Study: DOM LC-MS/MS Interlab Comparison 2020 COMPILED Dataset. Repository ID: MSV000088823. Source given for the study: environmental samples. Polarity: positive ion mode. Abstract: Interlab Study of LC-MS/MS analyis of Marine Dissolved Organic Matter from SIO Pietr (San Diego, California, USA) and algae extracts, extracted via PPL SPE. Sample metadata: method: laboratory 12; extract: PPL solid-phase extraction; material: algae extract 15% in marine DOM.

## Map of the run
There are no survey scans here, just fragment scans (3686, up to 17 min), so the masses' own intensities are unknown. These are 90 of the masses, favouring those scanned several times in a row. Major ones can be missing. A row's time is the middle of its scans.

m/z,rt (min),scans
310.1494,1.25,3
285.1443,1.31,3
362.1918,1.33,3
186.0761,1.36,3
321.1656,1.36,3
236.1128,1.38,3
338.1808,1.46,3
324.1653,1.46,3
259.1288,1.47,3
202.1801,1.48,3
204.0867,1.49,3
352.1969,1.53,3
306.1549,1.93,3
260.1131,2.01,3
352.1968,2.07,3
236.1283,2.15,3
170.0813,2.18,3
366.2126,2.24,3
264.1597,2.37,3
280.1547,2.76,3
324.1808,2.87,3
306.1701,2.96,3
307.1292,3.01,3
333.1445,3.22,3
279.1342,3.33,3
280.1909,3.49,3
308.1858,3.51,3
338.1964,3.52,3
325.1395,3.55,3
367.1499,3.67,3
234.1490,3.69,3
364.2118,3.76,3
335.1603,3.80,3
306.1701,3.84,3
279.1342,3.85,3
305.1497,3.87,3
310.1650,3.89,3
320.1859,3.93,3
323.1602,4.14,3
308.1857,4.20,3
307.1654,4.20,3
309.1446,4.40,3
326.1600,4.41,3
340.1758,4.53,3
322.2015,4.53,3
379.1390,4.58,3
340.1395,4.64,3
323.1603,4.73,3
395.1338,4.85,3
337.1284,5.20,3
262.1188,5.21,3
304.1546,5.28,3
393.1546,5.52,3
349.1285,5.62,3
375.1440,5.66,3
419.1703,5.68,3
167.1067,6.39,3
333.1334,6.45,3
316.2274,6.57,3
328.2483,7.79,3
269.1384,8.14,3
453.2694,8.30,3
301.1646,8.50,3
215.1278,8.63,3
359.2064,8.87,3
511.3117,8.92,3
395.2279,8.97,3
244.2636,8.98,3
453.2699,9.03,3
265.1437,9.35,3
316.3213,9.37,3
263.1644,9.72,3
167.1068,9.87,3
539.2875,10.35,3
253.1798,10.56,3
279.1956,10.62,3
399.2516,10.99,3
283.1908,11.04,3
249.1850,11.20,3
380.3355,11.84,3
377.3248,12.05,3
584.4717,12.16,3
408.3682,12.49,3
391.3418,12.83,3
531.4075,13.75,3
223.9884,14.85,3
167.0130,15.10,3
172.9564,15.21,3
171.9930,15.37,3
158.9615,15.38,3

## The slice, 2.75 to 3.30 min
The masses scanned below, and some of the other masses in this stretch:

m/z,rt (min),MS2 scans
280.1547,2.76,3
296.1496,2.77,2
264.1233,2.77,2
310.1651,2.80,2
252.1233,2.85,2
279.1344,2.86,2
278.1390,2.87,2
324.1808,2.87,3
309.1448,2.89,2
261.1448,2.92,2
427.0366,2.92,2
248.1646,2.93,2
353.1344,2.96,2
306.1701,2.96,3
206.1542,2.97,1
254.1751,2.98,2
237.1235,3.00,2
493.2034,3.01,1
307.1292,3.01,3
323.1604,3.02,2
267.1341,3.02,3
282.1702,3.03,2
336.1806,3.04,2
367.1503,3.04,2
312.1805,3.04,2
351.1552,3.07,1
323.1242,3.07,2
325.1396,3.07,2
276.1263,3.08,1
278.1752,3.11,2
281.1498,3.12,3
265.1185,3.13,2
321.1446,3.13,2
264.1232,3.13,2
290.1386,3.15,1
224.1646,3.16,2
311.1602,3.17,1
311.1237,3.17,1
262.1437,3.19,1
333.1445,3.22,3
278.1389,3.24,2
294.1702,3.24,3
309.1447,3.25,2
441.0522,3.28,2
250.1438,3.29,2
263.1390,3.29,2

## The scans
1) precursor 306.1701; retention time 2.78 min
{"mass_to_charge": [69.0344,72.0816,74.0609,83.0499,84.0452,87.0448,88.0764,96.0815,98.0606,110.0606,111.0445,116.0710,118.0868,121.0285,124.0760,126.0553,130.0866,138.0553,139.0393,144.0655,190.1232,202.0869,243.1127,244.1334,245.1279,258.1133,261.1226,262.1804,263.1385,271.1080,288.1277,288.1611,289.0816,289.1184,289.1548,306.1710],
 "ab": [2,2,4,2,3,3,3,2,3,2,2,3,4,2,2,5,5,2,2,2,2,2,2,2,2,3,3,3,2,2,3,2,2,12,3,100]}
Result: Tentative composition C17H24NO4+. A better scan would help confirm this.
Candidates for C17H23NO4 [M+H]+, with the chance of each:
- OCCN(CCO)CC(O)COc1cccc2ccccc12: 0.10
- Lunacridine, COc1c(CC(O)C(C)C)c(=O)n(C)c2c(OC)cccc12: 0.08
- other: 0.82
Fragment ions:
- 306.1710 precursor
- 288.1611 C17H22NO3+ loss of H2O
- 262.1804 C16H24NO2+ loss of CO2
- 258.1133 C15H16NO3+
- 244.1334 C15H18NO2+ loss of C2H6O2
- 202.0869 C12H12NO2+ loss of C5H12O2
- 190.1232 C12H16NO+ loss of C5H8O3
- 144.0655 C6H10NO3+ loss of C11H14O
- 139.0393 C7H7O3+ loss of C10H17NO
- 138.0553 C7H8NO2+ loss of C10H16O2
- 130.0866 C6H12NO2+ loss of C11H12O2
- 126.0553 C6H8NO2+ loss of C11H16O2
- 124.0760 C7H10NO+ loss of C10H14O3
- 121.0285 C7H5O2+ loss of C10H19NO2
- 118.0868 C5H12NO2+ loss of C12H12O2
- 116.0710 C5H10NO2+ loss of C12H14O2
- 111.0445 C6H7O2+ loss of C11H17NO2
- 110.0606 C6H8NO+ loss of C11H16O3
- 98.0606 C5H8NO+
- 96.0815 C6H10N+
- 88.0764 C4H10NO+
- 87.0448 C4H7O2+
- 84.0452 C4H6NO+
- 83.0499 C5H7O+
- 74.0609 C3H8NO+
- 72.0816 C4H10N+
- 69.0344 C4H5O+

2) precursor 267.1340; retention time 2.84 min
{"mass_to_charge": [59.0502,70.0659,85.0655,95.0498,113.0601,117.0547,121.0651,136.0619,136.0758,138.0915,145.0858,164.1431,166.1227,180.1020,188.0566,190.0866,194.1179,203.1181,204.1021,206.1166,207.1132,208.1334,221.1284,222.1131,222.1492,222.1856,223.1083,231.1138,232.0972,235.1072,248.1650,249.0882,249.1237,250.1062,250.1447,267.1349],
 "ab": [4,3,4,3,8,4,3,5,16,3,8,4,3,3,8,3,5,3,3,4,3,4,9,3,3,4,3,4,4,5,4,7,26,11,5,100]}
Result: Ion C13H19N2O4+, likely [M+H]+ of C13H18N2O4; structure open.
Candidates for C13H18N2O4 [M+H]+, with the chance of each:
- COc1cc(OC)nc(C2CCCCC2C(=O)O)n1: 0.20
- Jenamidine C, CCC=C(CO)C1=CC(=O)N2CCCC(=O)C2(O)N1: 0.08
- jenamidine B, CC(=CC(C)O)C1=CC(=O)N2CCCC(=O)C2(O)N1: 0.06
- other: 0.66
Fragment ions:
- 267.1349 precursor
- 249.1237 C13H17N2O3+ loss of H2O
- 232.0972 C13H14NO3+ loss of H2O + NH3
- 231.1138 C13H15N2O2+ loss of 2 H2O
- 223.1083 C11H15N2O3+ loss of C2H4O
- 222.1131 C12H16NO3+ loss of CH3NO
- 221.1284 C12H17N2O2+ loss of CH2O2
- 208.1334 C12H18NO2+ loss of CHNO2
- 207.1132 C11H15N2O2+ loss of C2H4O2
- 204.1021 C12H14NO2+ loss of CH5NO2
- 203.1181 C12H15N2O+ loss of CH2O2 + H2O
- 194.1179 C11H16NO2+ loss of C2H3NO2
- 190.0866 C11H12NO2+ loss of C2H7NO2
- 180.1020 C10H14NO2+ loss of C3H5NO2
- 166.1227 C10H16NO+ loss of C3H3NO3
- 164.1431 C11H18N+ loss of C2HNO4
- 145.0858 C7H13O3+ loss of C6H6N2O
- 138.0915 C8H12NO+ loss of C5H7NO3
- 136.0758 C8H10NO+ loss of C5H9NO3
- 136.0619 C4H10NO4+ loss of C9H9N
- 121.0651 C8H9O+ loss of C5H10N2O3
- 117.0547 C5H9O3+ loss of C8H10N2O
- 113.0601 C6H9O2+ loss of C7H10N2O2
- 95.0498 C6H7O+ loss of C7H12N2O3
- 85.0655 C5H9O+ loss of C8H10N2O3
- 70.0659 C4H8N+ loss of C9H11NO4
- 59.0502 C3H7O+

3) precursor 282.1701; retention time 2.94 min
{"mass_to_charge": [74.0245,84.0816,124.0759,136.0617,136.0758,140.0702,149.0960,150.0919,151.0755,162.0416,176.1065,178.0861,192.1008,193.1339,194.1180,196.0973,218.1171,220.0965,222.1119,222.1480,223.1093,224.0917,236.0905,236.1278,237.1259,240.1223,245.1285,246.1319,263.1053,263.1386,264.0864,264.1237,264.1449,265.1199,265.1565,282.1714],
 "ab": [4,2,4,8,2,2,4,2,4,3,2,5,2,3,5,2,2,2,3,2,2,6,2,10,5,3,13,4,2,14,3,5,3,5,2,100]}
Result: Tentative composition C15H24NO4+.

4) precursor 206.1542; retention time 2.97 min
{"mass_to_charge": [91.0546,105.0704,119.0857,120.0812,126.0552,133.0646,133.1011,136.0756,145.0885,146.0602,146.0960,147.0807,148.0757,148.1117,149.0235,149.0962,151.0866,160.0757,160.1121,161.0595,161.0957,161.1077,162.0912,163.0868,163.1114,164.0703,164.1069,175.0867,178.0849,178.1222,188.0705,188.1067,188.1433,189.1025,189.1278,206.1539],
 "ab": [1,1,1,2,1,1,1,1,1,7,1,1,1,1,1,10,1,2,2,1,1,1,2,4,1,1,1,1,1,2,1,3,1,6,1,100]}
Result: Ion C13H20NO+, likely [M+H]+ of C13H19NO; structure open.

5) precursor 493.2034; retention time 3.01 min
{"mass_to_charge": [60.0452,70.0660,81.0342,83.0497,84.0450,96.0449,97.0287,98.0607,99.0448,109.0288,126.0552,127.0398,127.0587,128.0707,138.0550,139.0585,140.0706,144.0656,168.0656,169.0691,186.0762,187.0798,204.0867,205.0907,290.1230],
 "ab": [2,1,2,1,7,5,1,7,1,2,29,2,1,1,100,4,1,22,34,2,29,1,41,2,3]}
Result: Ion formula C20H33N2O12+; adduct and structure open. Likely class: Organooxygen compounds.
Fragment ions:
- 204.0867 C8H14NO5+
- 186.0762 C8H12NO4+
- 168.0656 C8H10NO3+
- 144.0656 C6H10NO3+
- 138.0550 C7H8NO2+
- 126.0552 C6H8NO2+
- 98.0607 C5H8NO+
- 96.0449 C5H6NO+
- 84.0450 C4H6NO+

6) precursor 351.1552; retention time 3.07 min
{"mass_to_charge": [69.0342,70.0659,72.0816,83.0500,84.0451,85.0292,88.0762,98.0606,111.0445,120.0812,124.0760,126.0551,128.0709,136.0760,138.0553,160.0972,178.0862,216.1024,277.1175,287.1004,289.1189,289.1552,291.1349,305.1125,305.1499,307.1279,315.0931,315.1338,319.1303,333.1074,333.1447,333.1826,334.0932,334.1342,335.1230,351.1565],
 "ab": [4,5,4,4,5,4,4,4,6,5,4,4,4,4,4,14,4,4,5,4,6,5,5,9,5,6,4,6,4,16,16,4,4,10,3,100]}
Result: Ion formula C17H23N2O6+; adduct and structure open.
Fragment ions:
- 351.1565 precursor
- 333.1447 C17H21N2O5+ loss of H2O
- 319.1303 C16H19N2O5+ loss of CH4O
- 315.1338 C17H19N2O4+ loss of 2 H2O
- 305.1499 C16H21N2O4+ loss of CH2O2
- 291.1349 C15H19N2O4+ loss of C2H4O2
- 289.1552 C16H21N2O3+ loss of CH2O3
- 289.1189 C15H17N2O4+ loss of C2H6O2
- 216.1024 C13H14NO2+ loss of C4H9NO4
- 178.0862 C10H12NO2+ loss of C7H11NO4
- 160.0972 C7H14NO3+ loss of C10H9NO3
- 138.0553 C7H8NO2+
- 136.0760 C8H10NO+
- 128.0709 C6H10NO2+
- 126.0551 C6H8NO2+
- 124.0760 C7H10NO+
- 120.0812 C8H10N+
- 111.0445 C6H7O2+
- 98.0606 C5H8NO+
- 88.0762 C4H10NO+
- 85.0292 C4H5O2+
- 84.0451 C4H6NO+
- 83.0500 C5H7O+
- 72.0816 C4H10N+
- 70.0659 C4H8N+
- 69.0342 C4H5O+

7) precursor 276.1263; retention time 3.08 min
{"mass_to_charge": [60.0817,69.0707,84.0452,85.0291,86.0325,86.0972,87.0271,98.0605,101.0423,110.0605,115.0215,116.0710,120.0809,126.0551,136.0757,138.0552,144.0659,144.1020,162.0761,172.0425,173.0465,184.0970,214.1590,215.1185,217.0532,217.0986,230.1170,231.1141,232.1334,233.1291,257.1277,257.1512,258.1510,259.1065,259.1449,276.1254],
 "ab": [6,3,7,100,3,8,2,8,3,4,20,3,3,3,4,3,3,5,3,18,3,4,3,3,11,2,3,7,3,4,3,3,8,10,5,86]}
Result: Ion formula C12H22NO4S+; adduct and structure open.
Fragment ions:
- 276.1254 precursor
- 217.0532 C9H13O4S+ loss of C3H9N
- 172.0425 C7H10NO2S+ loss of C5H12O2
- 144.1020 C7H14NO2+ loss of C5H8O2S
- 115.0215 C5H7OS+ loss of C7H15NO3
- 98.0605 C5H8NO+ loss of C7H14O3S
- 86.0972 C5H12N+ loss of C7H10O4S
- 85.0291 C4H5O2+ loss of C8H17NO2S
- 84.0452 C4H6NO+ loss of C8H16O3S
- 60.0817 C3H10N+

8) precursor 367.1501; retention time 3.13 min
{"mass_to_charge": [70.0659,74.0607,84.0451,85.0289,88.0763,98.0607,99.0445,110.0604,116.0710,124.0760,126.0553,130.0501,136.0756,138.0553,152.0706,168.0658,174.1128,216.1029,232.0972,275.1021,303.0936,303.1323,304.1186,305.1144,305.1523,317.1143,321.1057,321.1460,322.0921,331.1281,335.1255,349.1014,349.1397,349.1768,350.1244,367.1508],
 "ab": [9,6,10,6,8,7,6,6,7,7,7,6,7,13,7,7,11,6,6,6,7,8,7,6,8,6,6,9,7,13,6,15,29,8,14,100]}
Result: Ion C17H23N2O7+, likely [M+H]+ of C17H22N2O7; structure open.
Fragment ions:
- 367.1508 precursor
- 350.1244 C17H20NO7+ loss of NH3
- 349.1397 C17H21N2O6+ loss of H2O
- 335.1255 C16H19N2O6+ loss of CH4O
- 322.0921 C15H16NO7+ loss of C2H7N
- 321.1460 C16H21N2O5+ loss of CH2O2
- 317.1143 C16H17N2O5+
- 305.1144 C15H17N2O5+ loss of C2H6O2
- 304.1186 C16H18NO5+ loss of CH5NO2
- 303.1323 C13H21NO7+•
- 232.0972 C13H14NO3+ loss of C4H9NO4
- 216.1029 C13H14NO2+ loss of C4H9NO5
- 174.1128 C8H16NO3+ loss of C9H7NO4
- 168.0658 C8H10NO3+ loss of C9H13NO4
- 152.0706 C8H10NO2+
- 138.0553 C7H8NO2+
- 136.0756 C8H10NO+
- 130.0501 C5H8NO3+
- 126.0553 C6H8NO2+
- 124.0760 C7H10NO+
- 116.0710 C5H10NO2+
- 110.0604 C6H8NO+
- 99.0445 C5H7O2+
- 98.0607 C5H8NO+
- 88.0763 C4H10NO+
- 85.0289 C4H5O2+
- 84.0451 C4H6NO+
- 74.0607 C3H8NO+
- 70.0659 C4H8N+

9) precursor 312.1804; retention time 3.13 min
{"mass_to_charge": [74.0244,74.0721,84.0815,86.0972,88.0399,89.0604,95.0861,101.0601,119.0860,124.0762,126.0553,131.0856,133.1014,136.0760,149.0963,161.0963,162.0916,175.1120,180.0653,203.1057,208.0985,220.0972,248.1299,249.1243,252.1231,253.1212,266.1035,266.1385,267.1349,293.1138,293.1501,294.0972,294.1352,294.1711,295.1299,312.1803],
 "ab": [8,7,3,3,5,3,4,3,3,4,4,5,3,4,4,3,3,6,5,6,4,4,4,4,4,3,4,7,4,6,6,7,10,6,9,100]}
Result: Ion formula C16H26NO5+; adduct and structure open. Another ion of the same compound would help confirm this.
Fragment ions:
- 312.1803 precursor
- 294.1711 C16H24NO4+ loss of H2O
- 266.1385 C14H20NO4+ loss of C2H6O
- 252.1231 C13H18NO4+ loss of C3H8O
- 248.1299 C14H18NO3+
- 208.0985 C11H14NO3+ loss of C5H12O2
- 180.0653 C9H10NO3+ loss of C7H16O2
- 175.1120 C12H15O+ loss of C4H11NO4
- 162.0916 C10H12NO+ loss of C6H14O4
- 161.0963 C11H13O+ loss of C5H13NO4
- 149.0963 C10H13O+ loss of C6H13NO4
- 136.0760 C8H10NO+ loss of C8H16O4
- 131.0856 C10H11+ loss of C6H15NO5
- 126.0553 C6H8NO2+ loss of C10H18O3
- 124.0762 C7H10NO+ loss of C9H16O4
- 119.0860 C9H11+ loss of C7H15NO5
- 101.0601 C5H9O2+
- 95.0861 C7H11+
- 89.0604 C4H9O2+
- 88.0399 C3H6NO2+
- 86.0972 C5H12N+
- 84.0815 C5H10N+
- 74.0244 C2H4NO2+

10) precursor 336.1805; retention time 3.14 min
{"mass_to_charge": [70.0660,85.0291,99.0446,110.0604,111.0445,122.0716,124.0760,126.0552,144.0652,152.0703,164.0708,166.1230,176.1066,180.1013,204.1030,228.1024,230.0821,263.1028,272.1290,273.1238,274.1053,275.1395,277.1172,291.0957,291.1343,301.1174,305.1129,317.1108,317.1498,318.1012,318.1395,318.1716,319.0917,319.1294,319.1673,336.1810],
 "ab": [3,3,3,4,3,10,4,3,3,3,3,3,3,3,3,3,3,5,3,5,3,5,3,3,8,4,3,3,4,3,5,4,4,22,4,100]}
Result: Tentative composition C18H26NO5+. A better scan would help confirm this.

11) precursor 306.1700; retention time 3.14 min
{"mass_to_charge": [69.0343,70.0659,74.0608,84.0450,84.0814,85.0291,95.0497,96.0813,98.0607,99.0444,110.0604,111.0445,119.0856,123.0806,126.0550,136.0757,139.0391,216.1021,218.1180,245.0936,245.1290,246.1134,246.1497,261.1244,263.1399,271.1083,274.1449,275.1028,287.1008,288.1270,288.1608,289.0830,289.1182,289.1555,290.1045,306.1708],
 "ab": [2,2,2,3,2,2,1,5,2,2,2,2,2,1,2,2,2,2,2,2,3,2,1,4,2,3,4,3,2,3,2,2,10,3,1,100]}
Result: Tentative composition C17H24NO4+. A better scan would help confirm this.
Fragment ions:
- 306.1708 precursor
- 288.1608 C17H22NO3+ loss of H2O
- 274.1449 C16H20NO3+ loss of CH4O
- 246.1497 C15H20NO2+ loss of C2H4O2
- 246.1134 C14H16NO3+ loss of C3H8O
- 218.1180 C13H16NO2+ loss of C4H8O2
- 216.1021 C13H14NO2+ loss of C4H10O2
- 139.0391 C7H7O3+ loss of C10H17NO
- 136.0757 C8H10NO+ loss of C9H14O3
- 126.0550 C6H8NO2+ loss of C11H16O2
- 119.0856 C9H11+ loss of C8H13NO4
- 111.0445 C6H7O2+ loss of C11H17NO2
- 110.0604 C6H8NO+ loss of C11H16O3
- 99.0444 C5H7O2+
- 98.0607 C5H8NO+
- 96.0813 C6H10N+
- 95.0497 C6H7O+
- 85.0291 C4H5O2+
- 84.0814 C5H10N+
- 84.0450 C4H6NO+
- 74.0608 C3H8NO+
- 70.0659 C4H8N+
- 69.0343 C4H5O+

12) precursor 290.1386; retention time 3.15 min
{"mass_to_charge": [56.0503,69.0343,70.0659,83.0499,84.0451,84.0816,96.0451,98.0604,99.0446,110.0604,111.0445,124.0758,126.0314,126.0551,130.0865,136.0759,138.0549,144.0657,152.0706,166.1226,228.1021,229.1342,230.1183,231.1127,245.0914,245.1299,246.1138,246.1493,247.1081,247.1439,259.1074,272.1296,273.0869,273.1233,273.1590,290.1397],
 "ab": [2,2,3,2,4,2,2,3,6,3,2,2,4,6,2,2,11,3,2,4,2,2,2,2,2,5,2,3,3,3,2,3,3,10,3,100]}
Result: Tentative composition C16H20NO4+.
Fragment ions:
- 290.1397 precursor
- 272.1296 C16H18NO3+ loss of H2O
- 246.1493 C15H20NO2+ loss of CO2
- 246.1138 C14H16NO3+ loss of C2H4O
- 230.1183 C14H16NO2+ loss of C2H4O2
- 228.1021 C14H14NO2+ loss of C2H6O2
- 166.1226 C10H16NO+ loss of C6H4O3
- 152.0706 C8H10NO2+ loss of C8H10O2
- 144.0657 C6H10NO3+ loss of C10H10O
- 138.0549 C7H8NO2+ loss of C9H12O2
- 136.0759 C8H10NO+ loss of C8H10O3
- 130.0865 C6H12NO2+ loss of C10H8O2
- 126.0551 C6H8NO2+ loss of C10H12O2
- 126.0314 C6H6O3+•
- 124.0758 C7H10NO+ loss of C9H10O3
- 111.0445 C6H7O2+ loss of C10H13NO2
- 110.0604 C6H8NO+ loss of C10H12O3
- 99.0446 C5H7O2+ loss of C11H13NO2
- 98.0604 C5H8NO+ loss of C11H12O3
- 96.0451 C5H6NO+ loss of C11H14O3
- 84.0816 C5H10N+
- 84.0451 C4H6NO+
- 83.0499 C5H7O+
- 70.0659 C4H8N+
- 69.0343 C4H5O+
- 56.0503 C3H6N+

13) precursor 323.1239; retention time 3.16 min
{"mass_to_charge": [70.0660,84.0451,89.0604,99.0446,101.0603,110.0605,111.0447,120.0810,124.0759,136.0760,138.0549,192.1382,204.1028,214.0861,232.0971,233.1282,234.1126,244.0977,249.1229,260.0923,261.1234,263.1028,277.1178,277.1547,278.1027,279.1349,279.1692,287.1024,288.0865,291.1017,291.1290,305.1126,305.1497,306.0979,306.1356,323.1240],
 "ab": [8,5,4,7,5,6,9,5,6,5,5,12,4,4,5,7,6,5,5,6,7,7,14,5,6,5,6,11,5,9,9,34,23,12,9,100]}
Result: Tentative composition C15H19N2O6+.
Fragment ions:
- 323.1240 precursor
- 306.0979 C15H16NO6+ loss of NH3
- 288.0865 C15H14NO5+ loss of H2O + NH3
- 287.1024 C15H15N2O4+ loss of 2 H2O
- 279.1349 C14H19N2O4+ loss of CO2
- 278.1027 C14H16NO5+ loss of CH3NO
- 263.1028 C13H15N2O4+ loss of C2H4O2
- 261.1234 C14H17N2O3+ loss of CH2O3
- 260.0923 C14H14NO4+ loss of CH5NO2
- 244.0977 C14H14NO3+ loss of CH5NO3
- 234.1126 C13H16NO3+ loss of C2H3NO3
- 232.0971 C13H14NO3+ loss of C2H5NO3
- 214.0861 C13H12NO2+ loss of C2H7NO4
- 204.1028 C12H14NO2+ loss of C3H5NO4
- 192.1382 C12H18NO+ loss of C3HNO5
- 138.0549 C7H8NO2+ loss of C8H11NO4
- 136.0760 C8H10NO+ loss of C7H9NO5
- 124.0759 C7H10NO+ loss of C8H9NO5
- 120.0810 C8H10N+
- 111.0447 C6H7O2+
- 110.0605 C6H8NO+
- 101.0603 C5H9O2+
- 99.0446 C5H7O2+
- 89.0604 C4H9O2+
- 84.0451 C4H6NO+
- 70.0660 C4H8N+

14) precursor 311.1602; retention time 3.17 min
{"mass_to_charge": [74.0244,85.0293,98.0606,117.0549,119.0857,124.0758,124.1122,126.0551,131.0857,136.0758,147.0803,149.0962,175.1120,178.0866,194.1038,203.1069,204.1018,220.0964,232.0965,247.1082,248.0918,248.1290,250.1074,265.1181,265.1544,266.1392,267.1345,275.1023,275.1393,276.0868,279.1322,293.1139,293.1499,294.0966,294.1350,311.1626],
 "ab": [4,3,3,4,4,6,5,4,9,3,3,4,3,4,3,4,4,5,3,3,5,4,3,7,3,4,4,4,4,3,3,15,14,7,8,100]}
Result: Tentative composition C15H23N2O5+.
Fragment ions:
- 311.1626 precursor
- 294.1350 C15H20NO5+ loss of NH3
- 293.1499 C15H21N2O4+ loss of H2O
- 275.1393 C15H19N2O3+ loss of 2 H2O
- 267.1345 C13H19N2O4+ loss of C2H4O
- 266.1392 C14H20NO4+ loss of CH3NO
- 265.1544 C14H21N2O3+ loss of CH2O2
- 265.1181 C13H17N2O4+ loss of C2H6O
- 250.1074 C13H16NO4+ loss of C2H7NO
- 248.1290 C14H18NO3+ loss of CH5NO2
- 248.0918 C13H14NO4+
- 247.1082 C13H15N2O3+
- 204.1018 C12H14NO2+ loss of C3H9NO3
- 203.1069 C13H15O2+ loss of C2H8N2O3
- 194.1038 C7H16NO5+ loss of C8H7N
- 178.0866 C10H12NO2+ loss of C5H11NO3
- 175.1120 C12H15O+ loss of C3H8N2O4
- 149.0962 C10H13O+ loss of C5H10N2O4
- 147.0803 C10H11O+ loss of C5H12N2O4
- 136.0758 C8H10NO+ loss of C7H13NO4
- 131.0857 C10H11+ loss of C5H12N2O5
- 126.0551 C6H8NO2+ loss of C9H15NO3
- 124.1122 C8H14N+ loss of C7H9NO5
- 124.0758 C7H10NO+ loss of C8H13NO4
- 119.0857 C9H11+ loss of C6H12N2O5
- 117.0549 C5H9O3+ loss of C10H14N2O2
- 98.0606 C5H8NO+
- 85.0293 C4H5O2+
- 74.0244 C2H4NO2+

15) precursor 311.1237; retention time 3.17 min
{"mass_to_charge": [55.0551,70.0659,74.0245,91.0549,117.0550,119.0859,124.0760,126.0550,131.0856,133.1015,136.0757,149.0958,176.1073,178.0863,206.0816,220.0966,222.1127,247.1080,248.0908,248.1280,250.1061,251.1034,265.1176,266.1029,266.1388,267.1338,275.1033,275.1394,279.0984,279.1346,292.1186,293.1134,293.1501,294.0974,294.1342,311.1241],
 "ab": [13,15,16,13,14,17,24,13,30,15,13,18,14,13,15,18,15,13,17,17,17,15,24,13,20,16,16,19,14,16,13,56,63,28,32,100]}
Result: Ion formula C14H19N2O6+; adduct and structure open.
Fragment ions:
- 311.1241 precursor
- 294.0974 C14H16NO6+ loss of NH3
- 293.1134 C14H17N2O5+ loss of H2O
- 279.0984 C13H15N2O5+ loss of CH4O
- 275.1033 C14H15N2O4+ loss of 2 H2O
- 267.1338 C13H19N2O4+ loss of CO2
- 266.1029 C13H16NO5+ loss of CH3NO
- 251.1034 C12H15N2O4+ loss of C2H4O2
- 247.1080 C13H15N2O3+ loss of CH2O2 + H2O
- 222.1127 C12H16NO3+ loss of C2H3NO3
- 220.0966 C12H14NO3+ loss of C2H5NO3
- 206.0816 C11H12NO3+ loss of C3H7NO3
- 178.0863 C10H12NO2+ loss of C4H7NO4
- 176.1073 C11H14NO+ loss of C3H5NO5
- 149.0958 C10H13O+ loss of C4H6N2O5
- 136.0757 C8H10NO+ loss of C6H9NO5
- 131.0856 C10H11+ loss of C4H8N2O6
- 126.0550 C6H8NO2+ loss of C8H11NO4
- 124.0760 C7H10NO+ loss of C7H9NO5
- 119.0859 C9H11+ loss of C5H8N2O6
- 117.0550 C5H9O3+ loss of C9H10N2O3
- 91.0549 C7H7+
- 74.0245 C2H4NO2+
- 70.0659 C4H8N+
- 55.0551 C4H7+

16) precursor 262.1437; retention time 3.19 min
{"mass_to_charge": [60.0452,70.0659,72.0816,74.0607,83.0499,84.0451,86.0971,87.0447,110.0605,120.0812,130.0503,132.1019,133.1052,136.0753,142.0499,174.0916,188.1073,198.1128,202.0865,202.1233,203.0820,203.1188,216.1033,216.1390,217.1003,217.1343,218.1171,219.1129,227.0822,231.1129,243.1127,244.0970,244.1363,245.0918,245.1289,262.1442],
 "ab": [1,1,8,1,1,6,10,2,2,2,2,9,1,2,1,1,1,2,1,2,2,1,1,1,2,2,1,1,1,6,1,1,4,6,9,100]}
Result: Ion formula C15H20NO3+; adduct and structure open.
Fragment ions:
- 262.1442 precursor
- 216.1390 C14H18NO+ loss of CH2O2
- 216.1033 C13H14NO2+ loss of C2H6O
- 202.1233 C13H16NO+ loss of C2H4O2
- 202.0865 C12H12NO2+ loss of C3H8O
- 198.1128 C10H16NO3+ loss of C5H4
- 188.1073 C12H14NO+ loss of C3H6O2
- 174.0916 C11H12NO+ loss of C4H8O2
- 142.0499 C6H8NO3+ loss of C9H12
- 136.0753 C8H10NO+ loss of C7H10O2
- 132.1019 C6H14NO2+ loss of C9H6O
- 130.0503 C5H8NO3+ loss of C10H12
- 120.0812 C8H10N+ loss of C7H10O3
- 110.0605 C6H8NO+ loss of C9H12O2
- 87.0447 C4H7O2+ loss of C11H13NO
- 86.0971 C5H12N+ loss of C10H8O3
- 84.0451 C4H6NO+ loss of C11H14O2
- 83.0499 C5H7O+ loss of C10H13NO2
- 74.0607 C3H8NO+ loss of C12H12O2
- 72.0816 C4H10N+ loss of C11H10O3
- 70.0659 C4H8N+ loss of C11H12O3
- 60.0452 C2H6NO+

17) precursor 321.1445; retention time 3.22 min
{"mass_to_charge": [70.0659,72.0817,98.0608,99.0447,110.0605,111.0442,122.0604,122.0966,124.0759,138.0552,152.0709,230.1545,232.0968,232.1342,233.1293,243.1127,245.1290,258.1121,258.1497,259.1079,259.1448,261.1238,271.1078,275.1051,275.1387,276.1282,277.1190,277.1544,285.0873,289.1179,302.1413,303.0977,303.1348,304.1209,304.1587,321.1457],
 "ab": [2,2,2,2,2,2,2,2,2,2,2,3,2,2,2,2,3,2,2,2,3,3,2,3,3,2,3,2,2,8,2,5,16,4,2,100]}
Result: Ion formula C16H21N2O5+; adduct and structure open.
Fragment ions:
- 321.1457 precursor
- 303.1348 C16H19N2O4+ loss of H2O
- 277.1190 C14H17N2O4+ loss of C2H4O
- 271.1078 C15H15N2O3+
- 261.1238 C14H17N2O3+ loss of C2H4O2
- 259.1448 C15H19N2O2+ loss of CH2O3
- 259.1079 C14H15N2O3+ loss of C2H6O2
- 245.1290 C14H17N2O2+ loss of C2H4O3
- 243.1127 C14H15N2O2+ loss of C2H6O3
- 233.1293 C13H17N2O2+ loss of C3H4O3
- 232.1342 C14H18NO2+ loss of C2H3NO3
- 232.0968 C13H14NO3+ loss of C3H7NO2
- 230.1545 C15H20NO+ loss of CHNO4
- 152.0709 C8H10NO2+ loss of C8H11NO3
- 138.0552 C7H8NO2+ loss of C9H13NO3
- 124.0759 C7H10NO+ loss of C9H11NO4
- 122.0966 C8H12N+ loss of C8H9NO5
- 122.0604 C7H8NO+ loss of C9H13NO4
- 111.0442 C6H7O2+
- 110.0605 C6H8NO+
- 99.0447 C5H7O2+
- 98.0608 C5H8NO+
- 72.0817 C4H10N+
- 70.0659 C4H8N+

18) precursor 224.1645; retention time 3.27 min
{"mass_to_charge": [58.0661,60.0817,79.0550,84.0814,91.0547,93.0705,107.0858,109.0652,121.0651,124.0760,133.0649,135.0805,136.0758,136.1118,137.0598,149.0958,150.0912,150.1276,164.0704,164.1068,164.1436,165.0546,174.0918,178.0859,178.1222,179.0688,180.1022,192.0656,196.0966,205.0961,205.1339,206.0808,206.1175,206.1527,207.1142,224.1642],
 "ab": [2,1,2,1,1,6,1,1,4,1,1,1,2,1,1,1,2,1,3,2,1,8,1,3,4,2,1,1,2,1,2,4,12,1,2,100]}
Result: Ion C13H22NO2+, likely [M+H]+ of C13H21NO2; structure open.

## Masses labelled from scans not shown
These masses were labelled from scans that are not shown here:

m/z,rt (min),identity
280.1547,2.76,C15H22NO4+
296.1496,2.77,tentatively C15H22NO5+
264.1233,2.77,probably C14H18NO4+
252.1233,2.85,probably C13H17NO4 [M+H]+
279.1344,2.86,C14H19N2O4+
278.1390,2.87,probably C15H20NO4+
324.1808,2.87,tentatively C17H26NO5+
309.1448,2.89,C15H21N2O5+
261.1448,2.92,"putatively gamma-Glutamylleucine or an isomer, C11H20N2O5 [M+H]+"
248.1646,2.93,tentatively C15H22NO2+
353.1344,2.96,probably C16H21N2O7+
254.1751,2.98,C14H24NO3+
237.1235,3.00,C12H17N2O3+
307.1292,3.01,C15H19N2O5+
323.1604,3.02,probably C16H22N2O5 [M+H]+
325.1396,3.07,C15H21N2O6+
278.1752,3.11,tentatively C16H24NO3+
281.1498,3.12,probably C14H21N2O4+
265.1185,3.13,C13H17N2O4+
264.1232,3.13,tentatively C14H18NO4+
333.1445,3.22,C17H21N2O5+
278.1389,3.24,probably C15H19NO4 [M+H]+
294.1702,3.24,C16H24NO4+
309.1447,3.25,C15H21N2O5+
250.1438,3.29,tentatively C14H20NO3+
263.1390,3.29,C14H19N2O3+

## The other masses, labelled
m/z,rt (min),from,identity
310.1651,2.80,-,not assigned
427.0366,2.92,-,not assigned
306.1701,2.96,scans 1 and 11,tentatively C17H24NO4+
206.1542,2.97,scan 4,probably C13H19NO [M+H]+
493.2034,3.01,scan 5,C20H33N2O12+
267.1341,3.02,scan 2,probably C13H18N2O4 [M+H]+
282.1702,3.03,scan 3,tentatively C15H24NO4+
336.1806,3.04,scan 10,tentatively C18H26NO5+
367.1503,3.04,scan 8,probably C17H22N2O7 [M+H]+
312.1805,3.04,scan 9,probably C16H26NO5+
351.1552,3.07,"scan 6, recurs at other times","C17H23N2O6+ (perhaps background, or a peak's tail)"
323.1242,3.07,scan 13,tentatively C15H19N2O6+
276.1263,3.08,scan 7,C12H22NO4S+
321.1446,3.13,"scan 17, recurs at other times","C16H21N2O5+ (perhaps background, or a peak's tail)"
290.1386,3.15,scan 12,tentatively C16H20NO4+
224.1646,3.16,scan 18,probably C13H21NO2 [M+H]+
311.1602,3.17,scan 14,tentatively C15H23N2O5+
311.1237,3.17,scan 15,C14H19N2O6+
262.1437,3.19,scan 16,C15H20NO3+
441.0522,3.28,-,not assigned